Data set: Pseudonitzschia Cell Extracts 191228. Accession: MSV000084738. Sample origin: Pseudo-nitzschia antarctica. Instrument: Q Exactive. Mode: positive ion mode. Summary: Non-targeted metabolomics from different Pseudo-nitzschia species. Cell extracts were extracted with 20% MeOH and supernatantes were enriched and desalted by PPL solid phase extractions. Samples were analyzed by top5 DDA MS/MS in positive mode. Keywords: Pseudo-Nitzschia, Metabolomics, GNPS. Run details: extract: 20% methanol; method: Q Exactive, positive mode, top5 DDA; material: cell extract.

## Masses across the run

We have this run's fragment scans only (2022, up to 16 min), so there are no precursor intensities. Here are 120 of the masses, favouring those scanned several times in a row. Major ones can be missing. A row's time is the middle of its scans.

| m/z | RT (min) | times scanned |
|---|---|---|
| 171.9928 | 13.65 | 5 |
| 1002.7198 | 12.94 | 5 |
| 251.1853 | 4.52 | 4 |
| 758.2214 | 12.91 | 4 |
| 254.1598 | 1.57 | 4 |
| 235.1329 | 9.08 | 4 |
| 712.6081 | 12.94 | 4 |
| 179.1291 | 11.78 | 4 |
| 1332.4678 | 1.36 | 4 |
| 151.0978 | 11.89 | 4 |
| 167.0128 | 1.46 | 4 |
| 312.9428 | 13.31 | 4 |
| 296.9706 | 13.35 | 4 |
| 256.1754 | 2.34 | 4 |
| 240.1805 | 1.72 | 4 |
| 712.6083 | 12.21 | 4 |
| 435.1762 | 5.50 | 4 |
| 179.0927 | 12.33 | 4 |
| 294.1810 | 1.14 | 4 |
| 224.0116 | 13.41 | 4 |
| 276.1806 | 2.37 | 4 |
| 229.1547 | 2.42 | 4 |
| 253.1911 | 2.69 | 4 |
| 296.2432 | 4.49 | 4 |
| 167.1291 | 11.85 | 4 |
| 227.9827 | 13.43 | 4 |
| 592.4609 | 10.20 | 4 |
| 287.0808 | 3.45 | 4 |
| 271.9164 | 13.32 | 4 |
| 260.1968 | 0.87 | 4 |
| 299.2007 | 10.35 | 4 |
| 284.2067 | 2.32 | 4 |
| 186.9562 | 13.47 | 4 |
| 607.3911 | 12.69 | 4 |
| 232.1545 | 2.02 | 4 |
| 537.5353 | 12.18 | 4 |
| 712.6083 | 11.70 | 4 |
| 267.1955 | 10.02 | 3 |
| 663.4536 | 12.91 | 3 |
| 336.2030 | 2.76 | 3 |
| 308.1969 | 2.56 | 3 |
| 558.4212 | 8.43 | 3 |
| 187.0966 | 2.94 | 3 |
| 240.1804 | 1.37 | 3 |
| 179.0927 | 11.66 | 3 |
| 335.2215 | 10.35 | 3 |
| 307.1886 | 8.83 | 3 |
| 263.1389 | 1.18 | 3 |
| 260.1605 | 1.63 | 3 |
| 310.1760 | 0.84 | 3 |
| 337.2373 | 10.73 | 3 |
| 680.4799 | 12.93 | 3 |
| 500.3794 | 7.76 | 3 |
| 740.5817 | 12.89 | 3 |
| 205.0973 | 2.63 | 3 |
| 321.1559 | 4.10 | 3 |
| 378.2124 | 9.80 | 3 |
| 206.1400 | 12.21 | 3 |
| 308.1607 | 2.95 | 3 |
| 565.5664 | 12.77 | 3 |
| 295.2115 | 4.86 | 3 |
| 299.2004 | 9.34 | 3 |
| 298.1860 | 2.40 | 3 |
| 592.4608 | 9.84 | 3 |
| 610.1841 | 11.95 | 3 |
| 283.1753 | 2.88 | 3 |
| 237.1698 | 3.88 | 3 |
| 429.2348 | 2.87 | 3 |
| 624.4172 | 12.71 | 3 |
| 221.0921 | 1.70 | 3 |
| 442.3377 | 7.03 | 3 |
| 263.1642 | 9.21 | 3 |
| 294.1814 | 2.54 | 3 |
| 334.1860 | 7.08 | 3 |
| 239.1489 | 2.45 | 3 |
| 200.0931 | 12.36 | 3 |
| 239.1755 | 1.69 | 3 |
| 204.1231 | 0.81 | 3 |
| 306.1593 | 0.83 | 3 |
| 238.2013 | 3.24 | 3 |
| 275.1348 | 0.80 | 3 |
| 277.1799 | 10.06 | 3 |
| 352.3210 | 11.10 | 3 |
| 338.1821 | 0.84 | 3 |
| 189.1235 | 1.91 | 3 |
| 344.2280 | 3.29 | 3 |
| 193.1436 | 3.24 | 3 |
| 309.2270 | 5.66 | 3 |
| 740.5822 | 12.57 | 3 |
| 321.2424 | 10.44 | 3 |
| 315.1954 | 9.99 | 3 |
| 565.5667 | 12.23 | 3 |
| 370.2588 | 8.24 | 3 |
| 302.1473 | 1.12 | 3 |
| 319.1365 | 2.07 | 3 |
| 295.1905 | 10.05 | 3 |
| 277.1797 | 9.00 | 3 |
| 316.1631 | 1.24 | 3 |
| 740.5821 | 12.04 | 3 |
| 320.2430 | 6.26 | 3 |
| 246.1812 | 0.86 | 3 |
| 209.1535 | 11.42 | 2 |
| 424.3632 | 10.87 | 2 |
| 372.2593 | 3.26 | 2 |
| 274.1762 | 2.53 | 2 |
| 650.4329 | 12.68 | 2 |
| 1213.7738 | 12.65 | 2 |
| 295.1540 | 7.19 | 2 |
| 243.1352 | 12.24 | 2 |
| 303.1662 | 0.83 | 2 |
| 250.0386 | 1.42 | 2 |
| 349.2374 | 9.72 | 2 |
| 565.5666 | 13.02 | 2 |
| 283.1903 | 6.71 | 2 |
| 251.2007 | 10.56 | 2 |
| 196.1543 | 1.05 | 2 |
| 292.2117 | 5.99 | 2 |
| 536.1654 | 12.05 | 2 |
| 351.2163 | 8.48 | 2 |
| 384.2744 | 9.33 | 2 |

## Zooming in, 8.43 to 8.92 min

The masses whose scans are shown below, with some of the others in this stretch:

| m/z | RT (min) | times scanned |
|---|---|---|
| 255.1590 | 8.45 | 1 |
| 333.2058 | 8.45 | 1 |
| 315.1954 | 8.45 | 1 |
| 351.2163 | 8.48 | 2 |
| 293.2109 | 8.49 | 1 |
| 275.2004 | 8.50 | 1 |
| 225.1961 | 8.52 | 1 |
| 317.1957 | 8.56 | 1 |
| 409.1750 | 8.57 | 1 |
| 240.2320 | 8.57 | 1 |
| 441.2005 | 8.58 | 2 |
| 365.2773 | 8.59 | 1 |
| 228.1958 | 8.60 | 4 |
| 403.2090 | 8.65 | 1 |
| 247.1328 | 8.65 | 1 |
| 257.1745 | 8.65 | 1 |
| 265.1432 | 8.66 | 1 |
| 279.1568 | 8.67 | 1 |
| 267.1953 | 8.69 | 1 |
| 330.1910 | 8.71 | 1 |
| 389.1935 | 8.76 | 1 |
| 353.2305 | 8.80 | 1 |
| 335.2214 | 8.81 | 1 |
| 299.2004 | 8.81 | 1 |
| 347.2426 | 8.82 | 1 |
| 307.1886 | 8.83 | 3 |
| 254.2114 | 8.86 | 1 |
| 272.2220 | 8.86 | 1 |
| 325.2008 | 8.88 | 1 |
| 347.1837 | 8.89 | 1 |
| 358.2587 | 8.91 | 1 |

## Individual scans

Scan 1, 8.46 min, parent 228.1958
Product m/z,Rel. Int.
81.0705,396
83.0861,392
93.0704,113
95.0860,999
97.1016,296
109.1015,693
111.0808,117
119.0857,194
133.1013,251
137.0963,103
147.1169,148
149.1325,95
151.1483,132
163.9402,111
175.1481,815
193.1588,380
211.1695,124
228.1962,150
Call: The ion is C13H26NO2+. Confidence 1.00. Class: Fatty Acyls.
Peak formulas, by exact mass:
  228.1962 C13H26NO2+ (precursor)
  211.1695 C13H23O2+ (NH3 lost)
  193.1588 C13H21O+ (H2O + NH3 lost)
  175.1481 C13H19+ (2 H2O + NH3 lost)
  151.1483 C11H19+ (C2H7NO2 lost)
  149.1325 C11H17+
  147.1169 C11H15+
  133.1013 C10H13+
  119.0857 C9H11+
  111.0808 C7H11O+
  109.1015 C8H13+
  97.1016 C7H13+
  95.0860 C7H11+
  93.0704 C7H9+
  83.0861 C6H11+
  81.0705 C6H9+

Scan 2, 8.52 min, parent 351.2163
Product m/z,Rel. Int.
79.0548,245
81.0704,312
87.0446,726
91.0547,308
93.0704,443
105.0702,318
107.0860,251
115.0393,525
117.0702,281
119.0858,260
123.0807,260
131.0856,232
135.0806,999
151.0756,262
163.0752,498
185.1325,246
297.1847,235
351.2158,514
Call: The ion is C20H31O5+. Confidence 1.00.
Peak formulas, by exact mass:
  351.2158 C20H31O5+ (precursor)
  185.1325 C14H17+
  163.0752 C10H11O2+
  151.0756 C9H11O2+
  135.0806 C9H11O+
  131.0856 C10H11+
  123.0807 C8H11O+
  119.0858 C9H11+
  117.0702 C9H9+
  115.0393 C5H7O3+
  107.0860 C8H11+
  105.0702 C8H9+
  93.0704 C7H9+
  91.0547 C7H7+
  87.0446 C4H7O2+
  81.0704 C6H9+
  79.0548 C6H7+

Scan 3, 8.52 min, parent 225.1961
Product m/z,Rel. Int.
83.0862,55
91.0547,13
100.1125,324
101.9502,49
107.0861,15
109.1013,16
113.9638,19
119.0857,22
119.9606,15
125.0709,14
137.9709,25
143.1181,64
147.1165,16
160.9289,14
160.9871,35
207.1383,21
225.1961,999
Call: Likely Dicyclohexylurea, O=C(NC1CCCCC1)NC1CCCCC1 (C13H24N2O, [M+H]+). Confidence 0.79. Class: Organic carbonic acids and derivatives. A better scan would help confirm this.
Possible structures for C13H24N2O [M+H]+ (probability):
  Dicyclohexylurea, O=C(NC1CCCCC1)NC1CCCCC1 (0.79)
  not listed (0.21)
Peak formulas, by exact mass:
  225.1961 C13H25N2O+ (precursor)
  147.1165 C11H15+
  143.1181 C7H15N2O+ (C6H10 lost)
  125.0709 C6H9N2O+
  119.0857 C9H11+
  109.1013 C8H13+
  107.0861 C8H11+
  100.1125 C6H14N+
  91.0547 C7H7+
  83.0862 C6H11+

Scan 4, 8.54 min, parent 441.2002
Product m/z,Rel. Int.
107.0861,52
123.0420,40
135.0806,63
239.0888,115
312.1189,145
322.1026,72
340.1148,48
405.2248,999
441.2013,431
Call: Losses from the precursor: HCl to 405.2248. By mass alone: 135.0806 C9H11O+, 107.0861 C8H11+.

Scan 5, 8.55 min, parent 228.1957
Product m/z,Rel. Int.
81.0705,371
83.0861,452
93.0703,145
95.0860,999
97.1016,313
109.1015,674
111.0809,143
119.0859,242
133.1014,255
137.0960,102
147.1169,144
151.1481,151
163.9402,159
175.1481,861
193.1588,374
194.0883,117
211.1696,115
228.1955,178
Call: The ion is C13H26NO2+. Confidence 1.00. Class: Fatty Acyls.
Peak formulas, by exact mass:
  228.1955 C13H26NO2+ (precursor)
  211.1696 C13H23O2+ (NH3 lost)
  193.1588 C13H21O+ (H2O + NH3 lost)
  175.1481 C13H19+ (2 H2O + NH3 lost)
  151.1481 C11H19+ (C2H7NO2 lost)
  147.1169 C11H15+
  133.1014 C10H13+
  119.0859 C9H11+
  111.0809 C7H11O+
  109.1015 C8H13+
  97.1016 C7H13+
  95.0860 C7H11+
  93.0703 C7H9+
  83.0861 C6H11+
  81.0705 C6H9+

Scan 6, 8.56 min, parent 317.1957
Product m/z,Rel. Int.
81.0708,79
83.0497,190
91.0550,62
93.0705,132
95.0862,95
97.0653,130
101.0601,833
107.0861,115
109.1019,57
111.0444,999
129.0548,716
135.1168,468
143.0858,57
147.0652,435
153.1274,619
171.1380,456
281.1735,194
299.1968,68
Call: Ion C16H29O6+, likely [M+H]+ of C16H28O6; structure open. Confidence 0.95.
Peak formulas, by exact mass:
  171.1380 C10H19O2+
  153.1274 C10H17O+
  147.0652 C6H11O4+
  143.0858 C11H11+
  135.1168 C10H15+
  129.0548 C6H9O3+
  111.0444 C6H7O2+
  109.1019 C8H13+
  107.0861 C8H11+
  101.0601 C5H9O2+
  97.0653 C6H9O+
  95.0862 C7H11+
  93.0705 C7H9+
  91.0550 C7H7+
  83.0497 C5H7O+
  81.0708 C6H9+

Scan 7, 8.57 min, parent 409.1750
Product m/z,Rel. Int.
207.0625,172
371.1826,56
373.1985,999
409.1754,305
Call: Ion C20H31ClNaO5+, likely [M+Na]+ of C20H31ClO5; structure open. Confidence 0.87.
Peak formulas, by exact mass:
  409.1754 C20H31ClNaO5+ (precursor)
  373.1985 C20H30NaO5+ (HCl lost)
  207.0625 C9H12NaO4+

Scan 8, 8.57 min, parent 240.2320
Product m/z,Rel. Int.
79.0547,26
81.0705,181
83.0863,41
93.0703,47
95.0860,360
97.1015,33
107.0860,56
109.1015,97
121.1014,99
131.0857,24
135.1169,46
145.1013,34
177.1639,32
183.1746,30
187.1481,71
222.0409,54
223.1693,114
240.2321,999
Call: The ion is C15H30NO+. Confidence 0.99.
Peak formulas, by exact mass:
  240.2321 C15H30NO+ (precursor)
  183.1746 C12H23O+ (C3H7N lost)
  177.1639 C13H21+
  121.1014 C9H13+
  109.1015 C8H13+
  107.0860 C8H11+
  97.1015 C7H13+
  95.0860 C7H11+
  93.0703 C7H9+
  83.0863 C6H11+
  81.0705 C6H9+
  79.0547 C6H7+

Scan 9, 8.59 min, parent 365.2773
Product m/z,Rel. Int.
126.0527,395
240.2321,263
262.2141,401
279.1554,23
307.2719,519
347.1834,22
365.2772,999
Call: [M+Na]+ of C19H38N2O3: Lauramidopropyl betaine, CCCCCCCCCCCC(=O)NCCC[N+](C)(C)CC(=O)[O-], or an isomer much like it. Confidence 0.91. Class: Carboxylic acids and derivatives.
Peak formulas, by exact mass:
  365.2772 C19H38N2NaO3+ (precursor)
  307.2719 C17H36N2NaO+ (C2H2O2 lost)
  262.2141 C15H29NNaO+
  240.2321 C15H30NO+
  126.0527 C4H9NNaO2+

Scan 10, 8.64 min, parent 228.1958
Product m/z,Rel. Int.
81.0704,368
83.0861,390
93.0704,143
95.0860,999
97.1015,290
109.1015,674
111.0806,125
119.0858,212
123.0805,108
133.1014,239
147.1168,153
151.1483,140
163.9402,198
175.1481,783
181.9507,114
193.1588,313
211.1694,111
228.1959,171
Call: The ion is C13H26NO2+. Confidence 1.00. Class: Fatty Acyls.
Peak formulas, by exact mass:
  228.1959 C13H26NO2+ (precursor)
  211.1694 C13H23O2+ (NH3 lost)
  193.1588 C13H21O+ (H2O + NH3 lost)
  175.1481 C13H19+ (2 H2O + NH3 lost)
  151.1483 C11H19+ (C2H7NO2 lost)
  147.1168 C11H15+
  133.1014 C10H13+
  123.0805 C8H11O+
  119.0858 C9H11+
  111.0806 C7H11O+
  109.1015 C8H13+
  97.1015 C7H13+
  95.0860 C7H11+
  93.0704 C7H9+
  83.0861 C6H11+
  81.0704 C6H9+

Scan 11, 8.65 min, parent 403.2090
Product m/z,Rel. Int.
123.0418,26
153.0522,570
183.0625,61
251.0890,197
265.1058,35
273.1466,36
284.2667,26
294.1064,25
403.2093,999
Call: Ion C21H32NaO6+, likely [M+Na]+ of C21H32O6; structure open. Confidence 0.79.
Peak formulas, by exact mass:
  403.2093 C21H32NaO6+ (precursor)
  273.1466 C15H22NaO3+
  265.1058 C12H18NaO5+
  251.0890 C11H16NaO5+
  183.0625 C7H12NaO4+
  153.0522 C6H10NaO3+
  123.0418 C5H8NaO2+

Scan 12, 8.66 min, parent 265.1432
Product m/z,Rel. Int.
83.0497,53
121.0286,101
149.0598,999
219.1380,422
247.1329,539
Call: The ion is C15H21O4+. Confidence 1.00. Class: Organooxygen compounds.
Peak formulas, by exact mass:
  247.1329 C15H19O3+ (H2O lost)
  219.1380 C14H19O2+ (CH2O2 lost)
  149.0598 C9H9O2+
  121.0286 C7H5O2+
  83.0497 C5H7O+

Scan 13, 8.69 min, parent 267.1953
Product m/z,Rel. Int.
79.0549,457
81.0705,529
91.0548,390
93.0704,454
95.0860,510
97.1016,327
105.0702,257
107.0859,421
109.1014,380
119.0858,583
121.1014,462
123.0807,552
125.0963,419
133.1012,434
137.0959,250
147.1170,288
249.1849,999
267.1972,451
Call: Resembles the [M+H-2H2O]+ spectrum of FA 18:2;O3 (m/z 293.2111); the precursor differs by -C2H2. That gives C16H27O3+. Treat the relationship as a lead only.
Peak formulas, by exact mass:
  267.1972 C16H27O3+ (precursor)
  249.1849 C16H25O2+ (H2O lost)
  147.1170 C11H15+
  137.0959 C9H13O+
  133.1012 C10H13+
  125.0963 C8H13O+
  123.0807 C8H11O+
  121.1014 C9H13+
  119.0858 C9H11+
  109.1014 C8H13+
  107.0859 C8H11+
  105.0702 C8H9+
  97.1016 C7H13+
  95.0860 C7H11+
  93.0704 C7H9+
  91.0548 C7H7+
  81.0705 C6H9+
  79.0549 C6H7+

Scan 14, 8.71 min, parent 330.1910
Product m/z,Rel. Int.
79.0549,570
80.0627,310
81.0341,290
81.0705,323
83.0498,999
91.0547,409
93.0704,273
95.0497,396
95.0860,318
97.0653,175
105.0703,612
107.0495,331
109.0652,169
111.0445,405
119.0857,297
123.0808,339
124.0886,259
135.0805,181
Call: Ion C16H28NO6+, likely [M+NH4]+ of C16H24O6; structure open. Confidence 0.84.
Peak formulas, by exact mass:
  135.0805 C9H11O+
  123.0808 C8H11O+
  119.0857 C9H11+
  111.0445 C6H7O2+
  109.0652 C7H9O+
  107.0495 C7H7O+
  105.0703 C8H9+
  97.0653 C6H9O+
  95.0860 C7H11+
  95.0497 C6H7O+
  93.0704 C7H9+
  91.0547 C7H7+
  83.0498 C5H7O+
  81.0705 C6H9+
  81.0341 C5H5O+
  79.0549 C6H7+

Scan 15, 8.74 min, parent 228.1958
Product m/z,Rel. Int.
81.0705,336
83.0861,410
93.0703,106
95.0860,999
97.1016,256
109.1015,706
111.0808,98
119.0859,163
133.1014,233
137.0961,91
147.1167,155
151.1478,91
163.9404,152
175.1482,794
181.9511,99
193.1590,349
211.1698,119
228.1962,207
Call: The ion is C13H26NO2+. Confidence 1.00. Class: Fatty Acyls.
Peak formulas, by exact mass:
  228.1962 C13H26NO2+ (precursor)
  211.1698 C13H23O2+ (NH3 lost)
  193.1590 C13H21O+ (H2O + NH3 lost)
  175.1482 C13H19+ (2 H2O + NH3 lost)
  151.1478 C11H19+ (C2H7NO2 lost)
  147.1167 C11H15+
  133.1014 C10H13+
  119.0859 C9H11+
  111.0808 C7H11O+
  109.1015 C8H13+
  97.1016 C7H13+
  95.0860 C7H11+
  93.0703 C7H9+
  83.0861 C6H11+
  81.0705 C6H9+

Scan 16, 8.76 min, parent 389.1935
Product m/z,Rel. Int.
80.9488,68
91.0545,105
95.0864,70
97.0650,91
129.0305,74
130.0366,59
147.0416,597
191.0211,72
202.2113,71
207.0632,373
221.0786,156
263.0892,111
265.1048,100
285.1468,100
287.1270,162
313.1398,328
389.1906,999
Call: Ion formula probably C20H30NaO6+. Confidence 0.81.
Peak formulas, by exact mass:
  389.1906 C20H30NaO6+ (precursor)
  287.1270 C15H20NaO4+
  285.1468 C16H22NaO3+
  265.1048 C12H18NaO5+
  263.0892 C12H16NaO5+
  221.0786 C10H14NaO4+
  207.0632 C9H12NaO4+
  147.0416 C7H8NaO2+
  97.0650 C6H9O+
  95.0864 C7H11+
  91.0545 C7H7+

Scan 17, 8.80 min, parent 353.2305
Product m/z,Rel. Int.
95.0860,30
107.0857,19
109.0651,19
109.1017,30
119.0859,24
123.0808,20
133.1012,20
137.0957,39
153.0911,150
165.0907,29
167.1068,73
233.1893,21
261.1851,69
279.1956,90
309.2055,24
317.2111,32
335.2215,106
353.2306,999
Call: Losses from the precursor: H2O to 335.2215, 2 H2O to 317.2111. By mass alone: 133.1012 C10H13+, 123.0808 C8H11O+, 119.0859 C9H11+, 109.1017 C8H13+, 109.0651 C7H9O+, 107.0857 C8H11+, 95.0860 C7H11+.

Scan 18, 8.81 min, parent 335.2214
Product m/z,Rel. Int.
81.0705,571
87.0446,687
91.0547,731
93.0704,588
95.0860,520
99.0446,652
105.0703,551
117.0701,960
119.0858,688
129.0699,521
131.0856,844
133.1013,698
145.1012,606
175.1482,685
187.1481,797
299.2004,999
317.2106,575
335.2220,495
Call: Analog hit: FA 20:4;O | [M+H-H2O]+ | delta +31.9898 | +O2. Ion formula C20H31O4+. Probably two more oxygens; the site is not known. Treat the relationship as a lead only.
Peak formulas, by exact mass:
  335.2220 C20H31O4+ (precursor)
  299.2004 C20H27O2+ (2 H2O lost)
  187.1481 C14H19+
  175.1482 C13H19+
  145.1012 C11H13+
  133.1013 C10H13+
  131.0856 C10H11+
  129.0699 C10H9+
  119.0858 C9H11+
  117.0701 C9H9+
  105.0703 C8H9+
  99.0446 C5H7O2+
  95.0860 C7H11+
  93.0704 C7H9+
  91.0547 C7H7+
  87.0446 C4H7O2+
  81.0705 C6H9+

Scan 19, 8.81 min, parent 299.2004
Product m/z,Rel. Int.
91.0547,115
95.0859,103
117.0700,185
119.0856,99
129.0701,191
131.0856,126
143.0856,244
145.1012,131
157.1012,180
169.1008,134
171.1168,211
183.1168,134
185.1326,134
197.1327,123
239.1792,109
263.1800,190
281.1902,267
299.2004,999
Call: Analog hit: FA 20:5;O | [M+H-H2O]+ | delta -2.0157 | -H2. Ion formula C20H27O2+. Treat the relationship as a lead only.
Peak formulas, by exact mass:
  299.2004 C20H27O2+ (precursor)
  281.1902 C20H25O+ (H2O lost)
  263.1800 C20H23+ (2 H2O lost)
  239.1792 C18H23+ (C2H4O2 lost)
  197.1327 C15H17+
  185.1326 C14H17+
  183.1168 C14H15+
  171.1168 C13H15+
  169.1008 C13H13+
  157.1012 C12H13+
  145.1012 C11H13+
  143.0856 C11H11+
  131.0856 C10H11+
  129.0701 C10H9+
  119.0856 C9H11+
  117.0700 C9H9+
  95.0859 C7H11+
  91.0547 C7H7+

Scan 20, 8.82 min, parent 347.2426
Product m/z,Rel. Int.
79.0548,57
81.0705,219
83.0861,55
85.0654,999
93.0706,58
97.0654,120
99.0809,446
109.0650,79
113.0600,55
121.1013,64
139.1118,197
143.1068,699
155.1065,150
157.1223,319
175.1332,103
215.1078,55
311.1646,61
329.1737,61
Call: Ion C18H35O6+, likely [M+H]+ of C18H34O6; structure open. Confidence 0.84.
Peak formulas, by exact mass:
  175.1332 C9H19O3+
  157.1223 C9H17O2+
  155.1065 C9H15O2+
  143.1068 C8H15O2+
  139.1118 C9H15O+
  121.1013 C9H13+
  113.0600 C6H9O2+
  109.0650 C7H9O+
  99.0809 C6H11O+
  97.0654 C6H9O+
  93.0706 C7H9+
  85.0654 C5H9O+
  83.0861 C6H11+
  81.0705 C6H9+
  79.0548 C6H7+

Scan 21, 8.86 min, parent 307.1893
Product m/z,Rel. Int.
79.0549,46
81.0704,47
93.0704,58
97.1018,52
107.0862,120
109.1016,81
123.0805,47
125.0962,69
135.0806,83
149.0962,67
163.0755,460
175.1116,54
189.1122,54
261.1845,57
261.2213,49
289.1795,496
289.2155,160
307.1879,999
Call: Losses from the precursor: H2O to 289.1795, CH2O2 to 261.1845. By mass alone: 149.0962 C10H13O+, 135.0806 C9H11O+, 125.0962 C8H13O+, 123.0805 C8H11O+, 109.1016 C8H13+, 107.0862 C8H11+, 97.1018 C7H13+, 93.0704 C7H9+, 81.0704 C6H9+, 79.0549 C6H7+.

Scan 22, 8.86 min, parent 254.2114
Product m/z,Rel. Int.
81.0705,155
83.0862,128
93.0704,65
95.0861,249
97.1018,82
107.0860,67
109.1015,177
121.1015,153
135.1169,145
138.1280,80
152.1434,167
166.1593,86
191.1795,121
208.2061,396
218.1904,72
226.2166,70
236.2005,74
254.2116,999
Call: The ion is C15H28NO2+. Confidence 0.99.
Peak formulas, by exact mass:
  254.2116 C15H28NO2+ (precursor)
  226.2166 C14H28NO+ (CO lost)
  218.1904 C15H24N+ (2 H2O lost)
  208.2061 C14H26N+ (CH2O2 lost)
  191.1795 C14H23+ (CH5NO2 lost)
  166.1593 C11H20N+ (C4H8O2 lost)
  152.1434 C10H18N+
  138.1280 C9H16N+
  135.1169 C10H15+
  121.1015 C9H13+
  109.1015 C8H13+
  107.0860 C8H11+
  97.1018 C7H13+
  95.0861 C7H11+
  93.0704 C7H9+
  83.0862 C6H11+
  81.0705 C6H9+

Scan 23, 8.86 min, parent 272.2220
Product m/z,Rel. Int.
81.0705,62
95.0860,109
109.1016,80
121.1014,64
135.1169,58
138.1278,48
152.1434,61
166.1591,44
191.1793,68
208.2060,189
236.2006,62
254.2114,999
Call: Ion C15H30NO3+, likely [M+H]+ of C15H29NO3; structure open. Confidence 0.98.
Possible structures for C15H29NO3 [M+H]+ (probability):
  15-amino-15-oxopentadecanoic acid, NC(=O)CCCCCCCCCCCCCC(=O)O (in silico) (0.16)
  not listed (0.84)
Peak formulas, by exact mass:
  254.2114 C15H28NO2+ (H2O lost)
  236.2006 C15H26NO+ (2 H2O lost)
  208.2060 C14H26N+ (CH2O2 + H2O lost)
  191.1793 C14H23+
  166.1591 C11H20N+
  152.1434 C10H18N+
  138.1278 C9H16N+
  135.1169 C10H15+
  121.1014 C9H13+
  109.1016 C8H13+
  95.0860 C7H11+
  81.0705 C6H9+

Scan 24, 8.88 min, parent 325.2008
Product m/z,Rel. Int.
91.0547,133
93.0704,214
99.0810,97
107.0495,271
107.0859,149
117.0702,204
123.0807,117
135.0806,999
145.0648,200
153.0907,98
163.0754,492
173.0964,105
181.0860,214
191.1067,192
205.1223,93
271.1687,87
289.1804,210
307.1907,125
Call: The ion is C18H29O5+. Confidence 1.00.
Peak formulas, by exact mass:
  307.1907 C18H27O4+ (H2O lost)
  289.1804 C18H25O3+ (2 H2O lost)
  205.1223 C13H17O2+
  191.1067 C12H15O2+
  181.0860 C10H13O3+
  173.0964 C12H13O+
  163.0754 C10H11O2+
  153.0907 C9H13O2+
  145.0648 C10H9O+
  135.0806 C9H11O+
  123.0807 C8H11O+
  117.0702 C9H9+
  107.0859 C8H11+
  107.0495 C7H7O+
  99.0810 C6H11O+
  93.0704 C7H9+
  91.0547 C7H7+

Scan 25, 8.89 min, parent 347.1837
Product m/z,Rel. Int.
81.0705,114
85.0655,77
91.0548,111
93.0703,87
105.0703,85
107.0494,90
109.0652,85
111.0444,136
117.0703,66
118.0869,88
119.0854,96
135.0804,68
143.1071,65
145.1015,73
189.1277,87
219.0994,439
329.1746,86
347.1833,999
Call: Ion formula probably C18H28NaO5+. This ion alone may not settle the call. Confidence 0.89.
Peak formulas, by exact mass:
  347.1833 C18H28NaO5+ (precursor)
  219.0994 C11H16NaO3+
  189.1277 C13H17O+
  145.1015 C11H13+
  143.1071 C8H15O2+
  135.0804 C9H11O+
  119.0854 C9H11+
  117.0703 C9H9+
  111.0444 C6H7O2+
  109.0652 C7H9O+
  107.0494 C7H7O+
  105.0703 C8H9+
  93.0703 C7H9+
  91.0548 C7H7+
  85.0655 C5H9O+
  81.0705 C6H9+

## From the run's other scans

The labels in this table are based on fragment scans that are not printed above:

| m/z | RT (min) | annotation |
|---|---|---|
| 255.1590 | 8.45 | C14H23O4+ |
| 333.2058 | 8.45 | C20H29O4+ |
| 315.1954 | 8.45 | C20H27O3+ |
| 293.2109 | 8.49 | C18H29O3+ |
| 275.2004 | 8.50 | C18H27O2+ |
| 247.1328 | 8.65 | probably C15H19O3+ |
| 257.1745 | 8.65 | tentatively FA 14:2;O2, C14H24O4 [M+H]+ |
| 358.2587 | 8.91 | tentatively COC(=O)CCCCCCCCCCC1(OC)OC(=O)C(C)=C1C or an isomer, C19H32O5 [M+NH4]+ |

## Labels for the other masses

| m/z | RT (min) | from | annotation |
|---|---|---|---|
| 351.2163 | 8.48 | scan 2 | C20H31O5+ |
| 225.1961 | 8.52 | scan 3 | likely Dicyclohexylurea, C13H24N2O [M+H]+, usually a lab contaminant |
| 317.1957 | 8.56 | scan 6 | probably C16H28O6 [M+H]+ |
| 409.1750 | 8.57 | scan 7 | probably C20H31ClO5 [M+Na]+ |
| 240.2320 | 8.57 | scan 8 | C15H30NO+ |
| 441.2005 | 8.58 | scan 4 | no label |
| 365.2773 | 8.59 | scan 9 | Lauramidopropyl betaine or an isomer, C19H38N2O3 [M+Na]+, usually a lab contaminant |
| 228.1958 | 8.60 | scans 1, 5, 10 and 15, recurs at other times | C13H26NO2+ (perhaps background, or a peak's tail) |
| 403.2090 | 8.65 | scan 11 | probably C21H32O6 [M+Na]+ |
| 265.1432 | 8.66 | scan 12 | C15H21O4+ |
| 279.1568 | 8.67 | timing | probably [M+Na]+ of the molecule that gives 257.1745 (tentatively FA 14:2;O2) |
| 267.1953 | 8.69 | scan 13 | C16H27O3+ |
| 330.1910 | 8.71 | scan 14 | probably C16H24O6 [M+NH4]+ |
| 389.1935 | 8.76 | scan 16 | tentatively C20H30NaO6+ |
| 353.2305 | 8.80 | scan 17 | no label |
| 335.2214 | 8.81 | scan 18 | C20H31O4+ |
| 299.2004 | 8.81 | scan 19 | C20H27O2+ |
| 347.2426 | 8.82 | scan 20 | probably C18H34O6 [M+H]+ |
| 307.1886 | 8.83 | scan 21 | no label |
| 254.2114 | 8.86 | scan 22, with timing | probably [M+H-H2O]+ of the molecule that gives 272.2220 (C15H29NO3) |
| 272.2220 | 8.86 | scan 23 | probably C15H29NO3 [M+H]+ |
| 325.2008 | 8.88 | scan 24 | C18H29O5+ |
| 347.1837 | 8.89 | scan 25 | tentatively C18H28NaO5+ |

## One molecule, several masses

- At 8.65 min, 2 masses probably come from one molecule, tentatively FA 14:2;O2 (C14H24O4): 257.1745 [M+H]+ and 279.1568 [M+Na]+.
- At 8.86 min, 2 masses probably come from one molecule, C15H29NO3: 272.2220 [M+H]+ and 254.2114 [M+H-H2O]+.